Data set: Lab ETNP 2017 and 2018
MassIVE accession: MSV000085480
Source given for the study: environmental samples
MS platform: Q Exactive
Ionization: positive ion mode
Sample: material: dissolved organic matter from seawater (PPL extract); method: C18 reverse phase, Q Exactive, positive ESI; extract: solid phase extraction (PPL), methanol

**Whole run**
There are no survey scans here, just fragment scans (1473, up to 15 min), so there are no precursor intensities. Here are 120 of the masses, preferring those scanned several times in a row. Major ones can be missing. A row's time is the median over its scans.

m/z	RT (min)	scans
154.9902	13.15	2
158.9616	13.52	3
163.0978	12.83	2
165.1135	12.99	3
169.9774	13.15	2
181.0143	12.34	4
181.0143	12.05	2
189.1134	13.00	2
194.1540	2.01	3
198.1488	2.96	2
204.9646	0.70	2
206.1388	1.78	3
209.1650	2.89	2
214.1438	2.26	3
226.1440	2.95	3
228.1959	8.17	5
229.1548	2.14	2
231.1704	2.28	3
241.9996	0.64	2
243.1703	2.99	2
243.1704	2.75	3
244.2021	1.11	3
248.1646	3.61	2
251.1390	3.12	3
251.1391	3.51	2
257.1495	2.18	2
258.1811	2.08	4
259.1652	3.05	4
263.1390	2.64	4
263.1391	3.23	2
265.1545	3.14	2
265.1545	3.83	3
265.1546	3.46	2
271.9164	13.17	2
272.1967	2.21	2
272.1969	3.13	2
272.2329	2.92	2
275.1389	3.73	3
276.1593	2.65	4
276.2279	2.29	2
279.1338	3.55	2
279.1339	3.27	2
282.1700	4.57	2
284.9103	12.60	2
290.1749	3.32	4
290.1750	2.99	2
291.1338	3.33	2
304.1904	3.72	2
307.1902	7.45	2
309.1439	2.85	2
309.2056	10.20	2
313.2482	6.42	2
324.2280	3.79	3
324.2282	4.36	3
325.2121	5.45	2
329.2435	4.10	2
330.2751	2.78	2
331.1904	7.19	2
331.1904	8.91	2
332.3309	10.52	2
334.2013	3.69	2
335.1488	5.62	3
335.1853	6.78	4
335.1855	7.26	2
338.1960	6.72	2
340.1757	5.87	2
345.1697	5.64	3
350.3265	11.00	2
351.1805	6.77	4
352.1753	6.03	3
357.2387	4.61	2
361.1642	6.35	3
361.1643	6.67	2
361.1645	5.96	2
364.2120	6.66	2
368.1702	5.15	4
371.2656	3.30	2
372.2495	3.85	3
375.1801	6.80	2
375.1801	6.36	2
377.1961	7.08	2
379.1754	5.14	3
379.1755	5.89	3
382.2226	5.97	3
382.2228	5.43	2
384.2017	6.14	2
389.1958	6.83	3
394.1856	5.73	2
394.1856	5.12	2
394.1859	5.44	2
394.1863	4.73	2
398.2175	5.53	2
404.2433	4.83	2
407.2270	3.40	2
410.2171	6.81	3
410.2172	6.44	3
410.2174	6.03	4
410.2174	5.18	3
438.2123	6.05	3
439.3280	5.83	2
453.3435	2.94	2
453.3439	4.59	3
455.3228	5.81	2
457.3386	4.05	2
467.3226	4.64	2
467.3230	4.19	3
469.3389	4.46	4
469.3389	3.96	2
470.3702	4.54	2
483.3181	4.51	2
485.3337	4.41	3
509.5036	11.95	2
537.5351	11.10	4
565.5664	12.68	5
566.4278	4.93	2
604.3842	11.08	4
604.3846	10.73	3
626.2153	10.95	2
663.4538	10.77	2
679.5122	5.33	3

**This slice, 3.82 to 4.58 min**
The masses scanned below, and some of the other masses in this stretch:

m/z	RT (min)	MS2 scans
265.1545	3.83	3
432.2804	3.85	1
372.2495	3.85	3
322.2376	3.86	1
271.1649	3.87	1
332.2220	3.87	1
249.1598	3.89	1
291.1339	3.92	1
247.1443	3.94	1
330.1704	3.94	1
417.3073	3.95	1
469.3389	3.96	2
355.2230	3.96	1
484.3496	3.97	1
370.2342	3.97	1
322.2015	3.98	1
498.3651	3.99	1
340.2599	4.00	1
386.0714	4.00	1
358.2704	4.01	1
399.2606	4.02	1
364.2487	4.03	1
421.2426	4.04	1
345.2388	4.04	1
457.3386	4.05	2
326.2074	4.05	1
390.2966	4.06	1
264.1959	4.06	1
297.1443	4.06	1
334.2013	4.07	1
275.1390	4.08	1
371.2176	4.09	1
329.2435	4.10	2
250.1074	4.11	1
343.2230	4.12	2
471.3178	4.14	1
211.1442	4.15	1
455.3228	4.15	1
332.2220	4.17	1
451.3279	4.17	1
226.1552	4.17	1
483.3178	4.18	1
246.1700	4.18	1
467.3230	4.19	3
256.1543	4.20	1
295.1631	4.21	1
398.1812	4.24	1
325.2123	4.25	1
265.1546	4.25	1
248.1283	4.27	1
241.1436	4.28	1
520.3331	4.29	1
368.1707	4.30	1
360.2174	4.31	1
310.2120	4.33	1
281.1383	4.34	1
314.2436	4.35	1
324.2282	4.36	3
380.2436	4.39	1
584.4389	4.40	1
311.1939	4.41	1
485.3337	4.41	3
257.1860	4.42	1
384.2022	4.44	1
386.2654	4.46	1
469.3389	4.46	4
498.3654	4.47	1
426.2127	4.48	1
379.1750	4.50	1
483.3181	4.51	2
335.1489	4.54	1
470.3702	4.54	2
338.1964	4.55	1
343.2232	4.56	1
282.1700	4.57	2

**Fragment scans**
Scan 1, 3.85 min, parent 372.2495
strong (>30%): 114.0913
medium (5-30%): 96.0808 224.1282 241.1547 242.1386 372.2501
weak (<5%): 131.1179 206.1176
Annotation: C18H34N3O5+; most likely C18H33N3O5 as [M+H]+. No structure assigned. (p = 0.95).
Fragment ions:
  96.0808 = C6H10N+
  114.0913 = C6H12NO+
  224.1282 = C12H18NO3+
  241.1547 = C12H21N2O3+
  242.1386 = C12H20NO4+
  372.2501 = precursor

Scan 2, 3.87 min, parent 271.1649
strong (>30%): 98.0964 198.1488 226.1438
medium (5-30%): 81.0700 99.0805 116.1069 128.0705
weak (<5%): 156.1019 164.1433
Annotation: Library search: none. Tentative formulas, best first: C13H23N2O4+, score 0.87. Top candidate: [M+H]+ of C13H22N2O4. If C13H23N2O4+: assigned ions: 226.1438 C12H20NO3+, 198.1488 C11H20NO2+, 128.0705 C6H10NO2+, 116.1069 C6H14NO+, 99.0805 C6H11O+, 98.0964 C6H12N+, 81.0700 C6H9+. Losses from the precursor: CH3NO to 226.1438.

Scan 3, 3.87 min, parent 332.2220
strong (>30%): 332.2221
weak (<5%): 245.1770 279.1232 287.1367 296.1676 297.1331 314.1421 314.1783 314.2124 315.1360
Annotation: Tentative composition C20H30NO3+. This scan alone may not settle the call.

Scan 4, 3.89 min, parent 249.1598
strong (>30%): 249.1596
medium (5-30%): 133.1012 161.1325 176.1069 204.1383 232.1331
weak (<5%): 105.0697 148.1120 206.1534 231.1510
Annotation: The ion is C14H21N2O2+. (p = 1.00).
Fragment ions:
  105.0697 = C8H9+
  133.1012 = C10H13+
  148.1120 = C10H14N+
  161.1325 = C12H17+ loss of C2H4N2O2
  176.1069 = C11H14NO+ loss of C3H7NO
  204.1383 = C13H18NO+ loss of CH3NO
  206.1534 = C13H20NO+ loss of HNCO
  232.1331 = C14H18NO2+ loss of NH3
  249.1596 = precursor

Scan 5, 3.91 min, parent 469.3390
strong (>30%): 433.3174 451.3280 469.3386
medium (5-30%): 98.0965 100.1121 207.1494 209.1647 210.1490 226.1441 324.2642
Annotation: C24H45N4O5+; most likely C24H44N4O5 as [M+H]+. No structure assigned. (p = 0.97). Class: Lactams.
Fragment ions:
  98.0965 = C6H12N+
  100.1121 = C6H14N+
  207.1494 = C12H19N2O+
  209.1647 = C12H21N2O+
  210.1490 = C12H20NO2+
  226.1441 = C12H20NO3+
  324.2642 = C18H34N3O2+
  433.3174 = C24H41N4O3+ loss of 2 H2O
  451.3280 = C24H43N4O4+ loss of H2O
  469.3386 = precursor

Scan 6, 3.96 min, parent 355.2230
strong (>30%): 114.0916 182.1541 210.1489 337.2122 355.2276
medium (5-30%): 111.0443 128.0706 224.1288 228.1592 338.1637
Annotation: Tentative composition C18H31N2O5+. (p = 0.81).
Fragment ions:
  111.0443 = C6H7O2+
  114.0916 = C6H12NO+
  128.0706 = C6H10NO2+
  182.1541 = C11H20NO+
  210.1489 = C12H20NO2+
  224.1288 = C12H18NO3+
  228.1592 = C12H22NO3+
  337.2122 = C18H29N2O4+ loss of H2O

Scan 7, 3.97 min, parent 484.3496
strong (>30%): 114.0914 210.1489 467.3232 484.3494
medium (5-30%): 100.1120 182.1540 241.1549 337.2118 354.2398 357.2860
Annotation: C24H46N5O5+; most likely C24H45N5O5 as [M+H]+. No structure assigned. (p = 0.98).
Fragment ions:
  100.1120 = C6H14N+
  114.0914 = C6H12NO+
  182.1540 = C11H20NO+
  210.1489 = C12H20NO2+
  241.1549 = C12H21N2O3+
  337.2118 = C18H29N2O4+
  357.2860 = C18H37N4O3+
  467.3232 = C24H43N4O5+ loss of NH3
  484.3494 = precursor

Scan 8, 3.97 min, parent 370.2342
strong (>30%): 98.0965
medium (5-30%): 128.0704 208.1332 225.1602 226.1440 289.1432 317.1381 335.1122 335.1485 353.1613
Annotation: Tentative composition C18H32N3O5+. (p = 0.59).
Fragment ions:
  98.0965 = C6H12N+
  128.0704 = C6H10NO2+
  208.1332 = C12H18NO2+
  225.1602 = C12H21N2O2+
  226.1440 = C12H20NO3+

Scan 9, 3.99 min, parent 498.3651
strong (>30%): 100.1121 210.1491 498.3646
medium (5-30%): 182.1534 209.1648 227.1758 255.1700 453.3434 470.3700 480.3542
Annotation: C25H48N5O5+; most likely C25H47N5O5 as [M+H]+. No structure assigned. (p = 0.95).
Fragment ions:
  100.1121 = C6H14N+
  182.1534 = C11H20NO+
  209.1648 = C12H21N2O+
  210.1491 = C12H20NO2+
  227.1758 = C12H23N2O2+
  255.1700 = C13H23N2O3+
  453.3434 = C24H45N4O4+ loss of CH3NO
  470.3700 = C24H48N5O4+ loss of CO
  480.3542 = C25H46N5O4+ loss of H2O
  498.3646 = precursor

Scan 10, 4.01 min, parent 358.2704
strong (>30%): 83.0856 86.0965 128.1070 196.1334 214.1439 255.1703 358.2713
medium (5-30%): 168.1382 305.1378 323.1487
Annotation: Tentative composition C18H36N3O4+. (p = 0.81).
Fragment ions:
  83.0856 = C6H11+
  86.0965 = C5H12N+
  128.1070 = C7H14NO+
  168.1382 = C10H18NO+
  196.1334 = C11H18NO2+
  214.1439 = C11H20NO3+
  255.1703 = C13H23N2O3+
  358.2713 = precursor

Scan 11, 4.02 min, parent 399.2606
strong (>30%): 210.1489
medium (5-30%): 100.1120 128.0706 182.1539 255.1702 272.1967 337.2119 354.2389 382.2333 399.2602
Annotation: C19H35N4O5+; most likely C19H34N4O5 as [M+H]+. No structure assigned. (p = 0.89). Class: Carboxylic acids and derivatives.
Fragment ions:
  100.1120 = C6H14N+
  128.0706 = C6H10NO2+
  182.1539 = C11H20NO+
  210.1489 = C12H20NO2+
  255.1702 = C13H23N2O3+
  272.1967 = C13H26N3O3+
  337.2119 = C18H29N2O4+ loss of CH6N2O
  354.2389 = C18H32N3O4+ loss of CH3NO
  382.2333 = C19H32N3O5+ loss of NH3
  399.2602 = precursor

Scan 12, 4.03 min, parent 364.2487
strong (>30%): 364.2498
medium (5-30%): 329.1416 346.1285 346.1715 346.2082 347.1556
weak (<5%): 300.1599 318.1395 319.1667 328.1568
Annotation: Tentative composition C21H34NO4+.

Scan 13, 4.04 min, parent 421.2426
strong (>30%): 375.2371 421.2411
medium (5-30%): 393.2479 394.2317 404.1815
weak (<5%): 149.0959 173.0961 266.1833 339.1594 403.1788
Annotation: Elutes with scan 11, and the two masses fit one molecule, C19H34N4O5, as [M+H]+ there and [M+Na]+ here. So this ion is probably C19H34N4NaO5+.
Fragment ions:
  149.0959 = C10H13O+
  173.0961 = C12H13O+
  266.1833 = C12H25N3NaO2+
  375.2371 = C18H32N4NaO3+ loss of CH2O2
  393.2479 = C18H34N4NaO4+ loss of CO
  394.2317 = C18H33N3NaO5+ loss of HCN
  421.2411 = precursor

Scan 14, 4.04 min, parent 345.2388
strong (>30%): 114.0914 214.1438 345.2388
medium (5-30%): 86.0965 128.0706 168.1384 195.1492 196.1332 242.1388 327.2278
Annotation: The ion is C17H33N2O5+. (p = 0.99). Class: Fatty Acyls.
Fragment ions:
  86.0965 = C5H12N+
  114.0914 = C6H12NO+
  128.0706 = C6H10NO2+
  168.1384 = C10H18NO+
  195.1492 = C11H19N2O+
  196.1332 = C11H18NO2+
  214.1438 = C11H20NO3+
  242.1388 = C12H20NO4+
  327.2278 = C17H31N2O4+ loss of H2O
  345.2388 = precursor

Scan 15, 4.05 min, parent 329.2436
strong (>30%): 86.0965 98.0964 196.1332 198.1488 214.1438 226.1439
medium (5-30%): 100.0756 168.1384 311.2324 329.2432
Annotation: C17H33N2O4+; most likely C17H32N2O4 as [M+H]+. No structure assigned. (p = 0.96). Class: Fatty Acyls.
Fragment ions:
  86.0965 = C5H12N+
  98.0964 = C6H12N+
  100.0756 = C5H10NO+
  168.1384 = C10H18NO+
  196.1332 = C11H18NO2+
  198.1488 = C11H20NO2+
  214.1438 = C11H20NO3+
  226.1439 = C12H20NO3+
  311.2324 = C17H31N2O3+ loss of H2O
  329.2432 = precursor

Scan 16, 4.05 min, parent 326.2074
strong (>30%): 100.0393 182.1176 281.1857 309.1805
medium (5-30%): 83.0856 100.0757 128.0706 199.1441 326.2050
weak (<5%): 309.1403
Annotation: The ion is C16H28N3O4+. (p = 0.98). Class: Carboxylic acids and derivatives.
Fragment ions:
  83.0856 = C6H11+
  100.0393 = C4H6NO2+
  100.0757 = C5H10NO+
  128.0706 = C6H10NO2+
  182.1176 = C10H16NO2+
  199.1441 = C10H19N2O2+
  281.1857 = C15H25N2O3+ loss of CH3NO
  309.1805 = C16H25N2O4+ loss of NH3
  326.2050 = precursor

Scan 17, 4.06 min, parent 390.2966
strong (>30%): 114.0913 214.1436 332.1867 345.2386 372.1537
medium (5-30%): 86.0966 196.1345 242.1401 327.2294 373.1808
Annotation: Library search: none. Tentative formulas, best first: C19H40N3O5+, score 0.09. Losses from the precursor: C2H7N to 345.2386. By mass alone: 114.0913 C6H12NO+, 86.0966 C5H12N+. Commonly read as 86.0966 (leucine or isoleucine immonium), though other structures fit.

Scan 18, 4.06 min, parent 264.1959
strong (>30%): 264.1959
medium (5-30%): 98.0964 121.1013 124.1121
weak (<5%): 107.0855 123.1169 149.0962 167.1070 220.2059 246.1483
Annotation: The ion is C16H26NO2+. (p = 1.00).
Fragment ions:
  98.0964 = C6H12N+
  107.0855 = C8H11+
  121.1013 = C9H13+
  123.1169 = C9H15+
  124.1121 = C8H14N+
  149.0962 = C10H13O+
  167.1070 = C10H15O2+ loss of C6H11N
  220.2059 = C15H26N+ loss of CO2
  264.1959 = precursor

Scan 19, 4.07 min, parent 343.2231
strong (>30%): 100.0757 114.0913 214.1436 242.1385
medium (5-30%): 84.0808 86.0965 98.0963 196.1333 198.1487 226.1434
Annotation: C17H31N2O5+; most likely C17H30N2O5 as [M+H]+. No structure assigned. (p = 0.89).
Fragment ions:
  84.0808 = C5H10N+
  86.0965 = C5H12N+
  98.0963 = C6H12N+
  100.0757 = C5H10NO+
  114.0913 = C6H12NO+
  196.1333 = C11H18NO2+
  198.1487 = C11H20NO2+
  214.1436 = C11H20NO3+
  226.1434 = C12H20NO3+
  242.1385 = C12H20NO4+

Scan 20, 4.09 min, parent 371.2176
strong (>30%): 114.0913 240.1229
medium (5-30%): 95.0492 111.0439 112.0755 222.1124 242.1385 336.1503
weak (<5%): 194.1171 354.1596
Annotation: C18H31N2O6+; most likely C18H30N2O6 as [M+H]+. No structure assigned. (p = 0.78).
Fragment ions:
  95.0492 = C6H7O+
  111.0439 = C6H7O2+
  112.0755 = C6H10NO+
  114.0913 = C6H12NO+
  194.1171 = C11H16NO2+
  222.1124 = C12H16NO3+
  240.1229 = C12H18NO4+
  242.1385 = C12H20NO4+

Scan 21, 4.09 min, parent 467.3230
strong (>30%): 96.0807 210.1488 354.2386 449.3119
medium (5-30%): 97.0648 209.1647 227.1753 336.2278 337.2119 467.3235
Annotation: C24H43N4O5+; most likely C24H42N4O5 as [M+H]+. No structure assigned. (p = 0.89). Class: Lactams.
Fragment ions:
  96.0807 = C6H10N+
  97.0648 = C6H9O+
  209.1647 = C12H21N2O+
  210.1488 = C12H20NO2+
  227.1753 = C12H23N2O2+
  336.2278 = C18H30N3O3+
  337.2119 = C18H29N2O4+
  354.2386 = C18H32N3O4+
  449.3119 = C24H41N4O4+ loss of H2O
  467.3235 = precursor

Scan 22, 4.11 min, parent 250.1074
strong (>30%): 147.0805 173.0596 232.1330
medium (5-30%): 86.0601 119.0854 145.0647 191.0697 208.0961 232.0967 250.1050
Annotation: C13H16NO4+; most likely C13H15NO4 as [M+H]+. No structure assigned. (p = 0.90).
Fragment ions:
  86.0601 = C4H8NO+
  119.0854 = C9H11+
  145.0647 = C10H9O+
  147.0805 = C10H11O+
  173.0596 = C11H9O2+ loss of C2H7NO2
  191.0697 = C11H11O3+ loss of C2H5NO
  208.0961 = C11H14NO3+ loss of C2H2O
  232.0967 = C13H14NO3+ loss of H2O
  250.1050 = precursor

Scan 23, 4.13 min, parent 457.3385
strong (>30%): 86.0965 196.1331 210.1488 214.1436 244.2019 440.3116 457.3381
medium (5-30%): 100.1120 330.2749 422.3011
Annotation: C23H45N4O5+; most likely C23H44N4O5 as [M+H]+. No structure assigned. (p = 0.87).
Fragment ions:
  86.0965 = C5H12N+
  100.1120 = C6H14N+
  196.1331 = C11H18NO2+
  210.1488 = C12H20NO2+
  214.1436 = C11H20NO3+
  244.2019 = C12H26N3O2+
  330.2749 = C17H36N3O3+
  422.3011 = C23H40N3O4+ loss of H2O + NH3
  440.3116 = C23H42N3O5+ loss of NH3
  457.3381 = precursor

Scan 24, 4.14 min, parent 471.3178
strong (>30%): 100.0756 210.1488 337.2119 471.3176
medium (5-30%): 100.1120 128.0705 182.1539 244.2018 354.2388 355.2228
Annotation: C23H43N4O6+; most likely C23H42N4O6 as [M+H]+. No structure assigned. (p = 0.87).
Fragment ions:
  100.0756 = C5H10NO+
  100.1120 = C6H14N+
  128.0705 = C6H10NO2+
  182.1539 = C11H20NO+
  210.1488 = C12H20NO2+
  244.2018 = C12H26N3O2+
  337.2119 = C18H29N2O4+
  354.2388 = C18H32N3O4+
  355.2228 = C18H31N2O5+
  471.3176 = precursor

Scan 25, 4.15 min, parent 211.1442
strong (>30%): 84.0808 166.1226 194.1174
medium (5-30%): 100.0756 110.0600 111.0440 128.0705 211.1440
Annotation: C11H19N2O2+; most likely C11H18N2O2 as [M+H]+. No structure assigned. (p = 0.74).
Fragment ions:
  84.0808 = C5H10N+
  100.0756 = C5H10NO+
  110.0600 = C6H8NO+
  111.0440 = C6H7O2+
  128.0705 = C6H10NO2+ loss of C5H9N
  166.1226 = C10H16NO+ loss of CH3NO
  194.1174 = C11H16NO2+ loss of NH3
  211.1440 = precursor

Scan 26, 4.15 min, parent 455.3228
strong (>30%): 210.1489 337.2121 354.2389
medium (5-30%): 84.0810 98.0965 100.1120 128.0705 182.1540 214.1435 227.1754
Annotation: C23H43N4O5+; most likely C23H42N4O5 as [M+H]+. No structure assigned. (p = 0.91).
Fragment ions:
  84.0810 = C5H10N+
  98.0965 = C6H12N+
  100.1120 = C6H14N+
  128.0705 = C6H10NO2+
  182.1540 = C11H20NO+
  210.1489 = C12H20NO2+
  214.1435 = C11H20NO3+
  227.1754 = C12H23N2O2+
  337.2121 = C18H29N2O4+
  354.2389 = C18H32N3O4+

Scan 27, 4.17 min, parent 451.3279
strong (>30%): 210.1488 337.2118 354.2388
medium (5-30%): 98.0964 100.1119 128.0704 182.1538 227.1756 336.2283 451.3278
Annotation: C24H43N4O4+; most likely C24H42N4O4 as [M+H]+. No structure assigned. (p = 0.85).
Fragment ions:
  98.0964 = C6H12N+
  100.1119 = C6H14N+
  128.0704 = C6H10NO2+
  182.1538 = C11H20NO+
  210.1488 = C12H20NO2+
  227.1756 = C12H23N2O2+
  336.2283 = C18H30N3O3+
  337.2118 = C18H29N2O4+
  354.2388 = C18H32N3O4+ loss of C6H11N
  451.3278 = precursor
Ranked candidates for C24H42N4O4 [M+H]+:
  0.15 O=C1CCCCC(=O)NCCCCCCNC(=O)CCCCC(=O)NCCCCC=CN1 (in silico)
  0.85 none of these

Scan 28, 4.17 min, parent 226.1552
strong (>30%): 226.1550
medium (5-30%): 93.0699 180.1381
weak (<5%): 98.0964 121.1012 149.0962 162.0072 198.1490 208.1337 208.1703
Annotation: Precursor ion composition C11H20N3O2+; no structure assigned.
Fragment ions:
  93.0699 = C7H9+
  98.0964 = C6H12N+
  121.1012 = C9H13+
  149.0962 = C10H13O+ loss of CH7N3O
  226.1550 = precursor

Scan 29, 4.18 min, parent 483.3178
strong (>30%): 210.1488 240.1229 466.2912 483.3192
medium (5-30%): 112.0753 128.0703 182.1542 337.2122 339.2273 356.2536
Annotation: C24H43N4O6+; most likely C24H42N4O6 as [M+H]+. No structure assigned. (p = 0.74).
Fragment ions:
  112.0753 = C6H10NO+
  128.0703 = C6H10NO2+
  182.1542 = C11H20NO+
  210.1488 = C12H20NO2+
  240.1229 = C12H18NO4+
  337.2122 = C18H29N2O4+
  339.2273 = C18H31N2O4+
  356.2536 = C18H34N3O4+
  466.2912 = C24H40N3O6+ loss of NH3
  483.3192 = precursor

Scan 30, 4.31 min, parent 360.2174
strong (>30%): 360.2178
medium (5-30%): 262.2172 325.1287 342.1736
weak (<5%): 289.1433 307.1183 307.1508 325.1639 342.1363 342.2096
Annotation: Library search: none. No formula scored well.

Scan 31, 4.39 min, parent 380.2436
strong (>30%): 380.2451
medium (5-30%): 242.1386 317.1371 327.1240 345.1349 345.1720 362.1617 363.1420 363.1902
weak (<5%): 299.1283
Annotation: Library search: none. No formula scored well.

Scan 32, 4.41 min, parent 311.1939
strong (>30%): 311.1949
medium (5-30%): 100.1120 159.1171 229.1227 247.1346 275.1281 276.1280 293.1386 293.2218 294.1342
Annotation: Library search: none. No formula scored well. By mass alone: 100.1120 C6H14N+.

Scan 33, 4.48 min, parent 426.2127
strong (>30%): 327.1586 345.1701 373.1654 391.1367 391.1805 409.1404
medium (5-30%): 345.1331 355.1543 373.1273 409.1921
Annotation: C21H32NO8+; most likely C21H28O8 as [M+NH4]+. No structure assigned. (p = 0.91).
Fragment ions:
  327.1586 = C20H23O4+
  345.1331 = C19H21O6+
  345.1701 = C20H25O5+
  355.1543 = C21H23O5+
  373.1654 = C21H25O6+ loss of 2 H2O + NH3

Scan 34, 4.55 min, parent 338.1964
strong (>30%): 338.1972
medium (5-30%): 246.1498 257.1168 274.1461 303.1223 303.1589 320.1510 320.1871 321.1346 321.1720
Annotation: The ion is C18H28NO5+.

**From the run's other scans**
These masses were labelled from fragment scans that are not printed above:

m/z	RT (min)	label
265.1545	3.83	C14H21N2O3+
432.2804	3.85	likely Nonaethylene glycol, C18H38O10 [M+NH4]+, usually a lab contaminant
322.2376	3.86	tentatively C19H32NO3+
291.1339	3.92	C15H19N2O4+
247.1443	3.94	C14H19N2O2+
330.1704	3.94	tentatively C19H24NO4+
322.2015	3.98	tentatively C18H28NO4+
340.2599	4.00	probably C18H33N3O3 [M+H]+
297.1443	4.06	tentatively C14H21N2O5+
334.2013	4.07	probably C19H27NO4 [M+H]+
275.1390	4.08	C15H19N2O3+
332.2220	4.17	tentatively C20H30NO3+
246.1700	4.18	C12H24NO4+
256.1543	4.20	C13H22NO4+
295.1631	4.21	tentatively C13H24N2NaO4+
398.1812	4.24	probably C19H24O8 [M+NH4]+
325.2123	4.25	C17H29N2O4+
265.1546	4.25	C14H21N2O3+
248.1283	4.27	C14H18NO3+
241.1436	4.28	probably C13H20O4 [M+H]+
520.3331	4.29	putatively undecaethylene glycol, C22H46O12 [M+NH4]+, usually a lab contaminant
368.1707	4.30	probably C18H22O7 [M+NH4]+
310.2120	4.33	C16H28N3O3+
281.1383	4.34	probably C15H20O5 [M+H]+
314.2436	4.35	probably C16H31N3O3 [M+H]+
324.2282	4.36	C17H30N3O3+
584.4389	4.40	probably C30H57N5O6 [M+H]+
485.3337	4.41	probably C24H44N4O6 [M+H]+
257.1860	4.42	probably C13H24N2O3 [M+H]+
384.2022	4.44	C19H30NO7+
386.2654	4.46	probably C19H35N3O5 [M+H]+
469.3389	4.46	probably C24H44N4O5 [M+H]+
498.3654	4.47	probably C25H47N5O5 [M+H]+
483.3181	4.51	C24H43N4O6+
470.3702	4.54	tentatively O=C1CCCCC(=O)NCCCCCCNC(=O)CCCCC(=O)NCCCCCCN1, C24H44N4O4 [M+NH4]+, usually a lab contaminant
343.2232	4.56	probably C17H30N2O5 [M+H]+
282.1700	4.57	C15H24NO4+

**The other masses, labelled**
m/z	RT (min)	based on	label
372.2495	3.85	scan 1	probably C18H33N3O5 [M+H]+
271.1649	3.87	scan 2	not assigned
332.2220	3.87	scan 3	tentatively C20H30NO3+
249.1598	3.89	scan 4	C14H21N2O2+
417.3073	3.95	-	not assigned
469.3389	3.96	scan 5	probably C24H44N4O5 [M+H]+
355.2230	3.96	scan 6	tentatively C18H31N2O5+
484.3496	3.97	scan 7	probably C24H45N5O5 [M+H]+
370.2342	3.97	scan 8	tentatively C18H32N3O5+
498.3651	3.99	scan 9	probably C25H47N5O5 [M+H]+
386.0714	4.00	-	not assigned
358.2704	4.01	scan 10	tentatively C18H36N3O4+
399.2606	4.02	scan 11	probably C19H34N4O5 [M+H]+
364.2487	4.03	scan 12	tentatively C21H34NO4+
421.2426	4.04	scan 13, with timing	probably [M+Na]+ of the molecule that gives 399.2606 (C19H34N4O5)
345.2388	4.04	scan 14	C17H33N2O5+
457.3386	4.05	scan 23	probably C23H44N4O5 [M+H]+
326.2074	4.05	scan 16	C16H28N3O4+
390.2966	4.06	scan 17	not assigned
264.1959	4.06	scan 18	C16H26NO2+
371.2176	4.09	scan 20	probably C18H30N2O6 [M+H]+
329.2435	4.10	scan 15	probably C17H32N2O4 [M+H]+
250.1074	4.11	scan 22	probably C13H15NO4 [M+H]+
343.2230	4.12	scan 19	probably C17H30N2O5 [M+H]+
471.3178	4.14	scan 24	probably C23H42N4O6 [M+H]+
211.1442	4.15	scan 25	probably C11H18N2O2 [M+H]+
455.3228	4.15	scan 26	probably C23H42N4O5 [M+H]+
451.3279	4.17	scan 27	probably C24H42N4O4 [M+H]+
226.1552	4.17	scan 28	C11H20N3O2+
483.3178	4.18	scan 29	probably C24H42N4O6 [M+H]+
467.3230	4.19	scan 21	probably C24H42N4O5 [M+H]+
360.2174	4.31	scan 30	not assigned
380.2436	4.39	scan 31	not assigned
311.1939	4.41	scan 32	not assigned
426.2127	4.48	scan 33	probably C21H28O8 [M+NH4]+
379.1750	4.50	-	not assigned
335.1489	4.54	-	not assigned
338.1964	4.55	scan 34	probably C18H28NO5+

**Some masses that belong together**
- At 4.02 min, 2 masses probably come from one molecule, C19H34N4O5: 399.2606 [M+H]+ and 421.2426 [M+Na]+.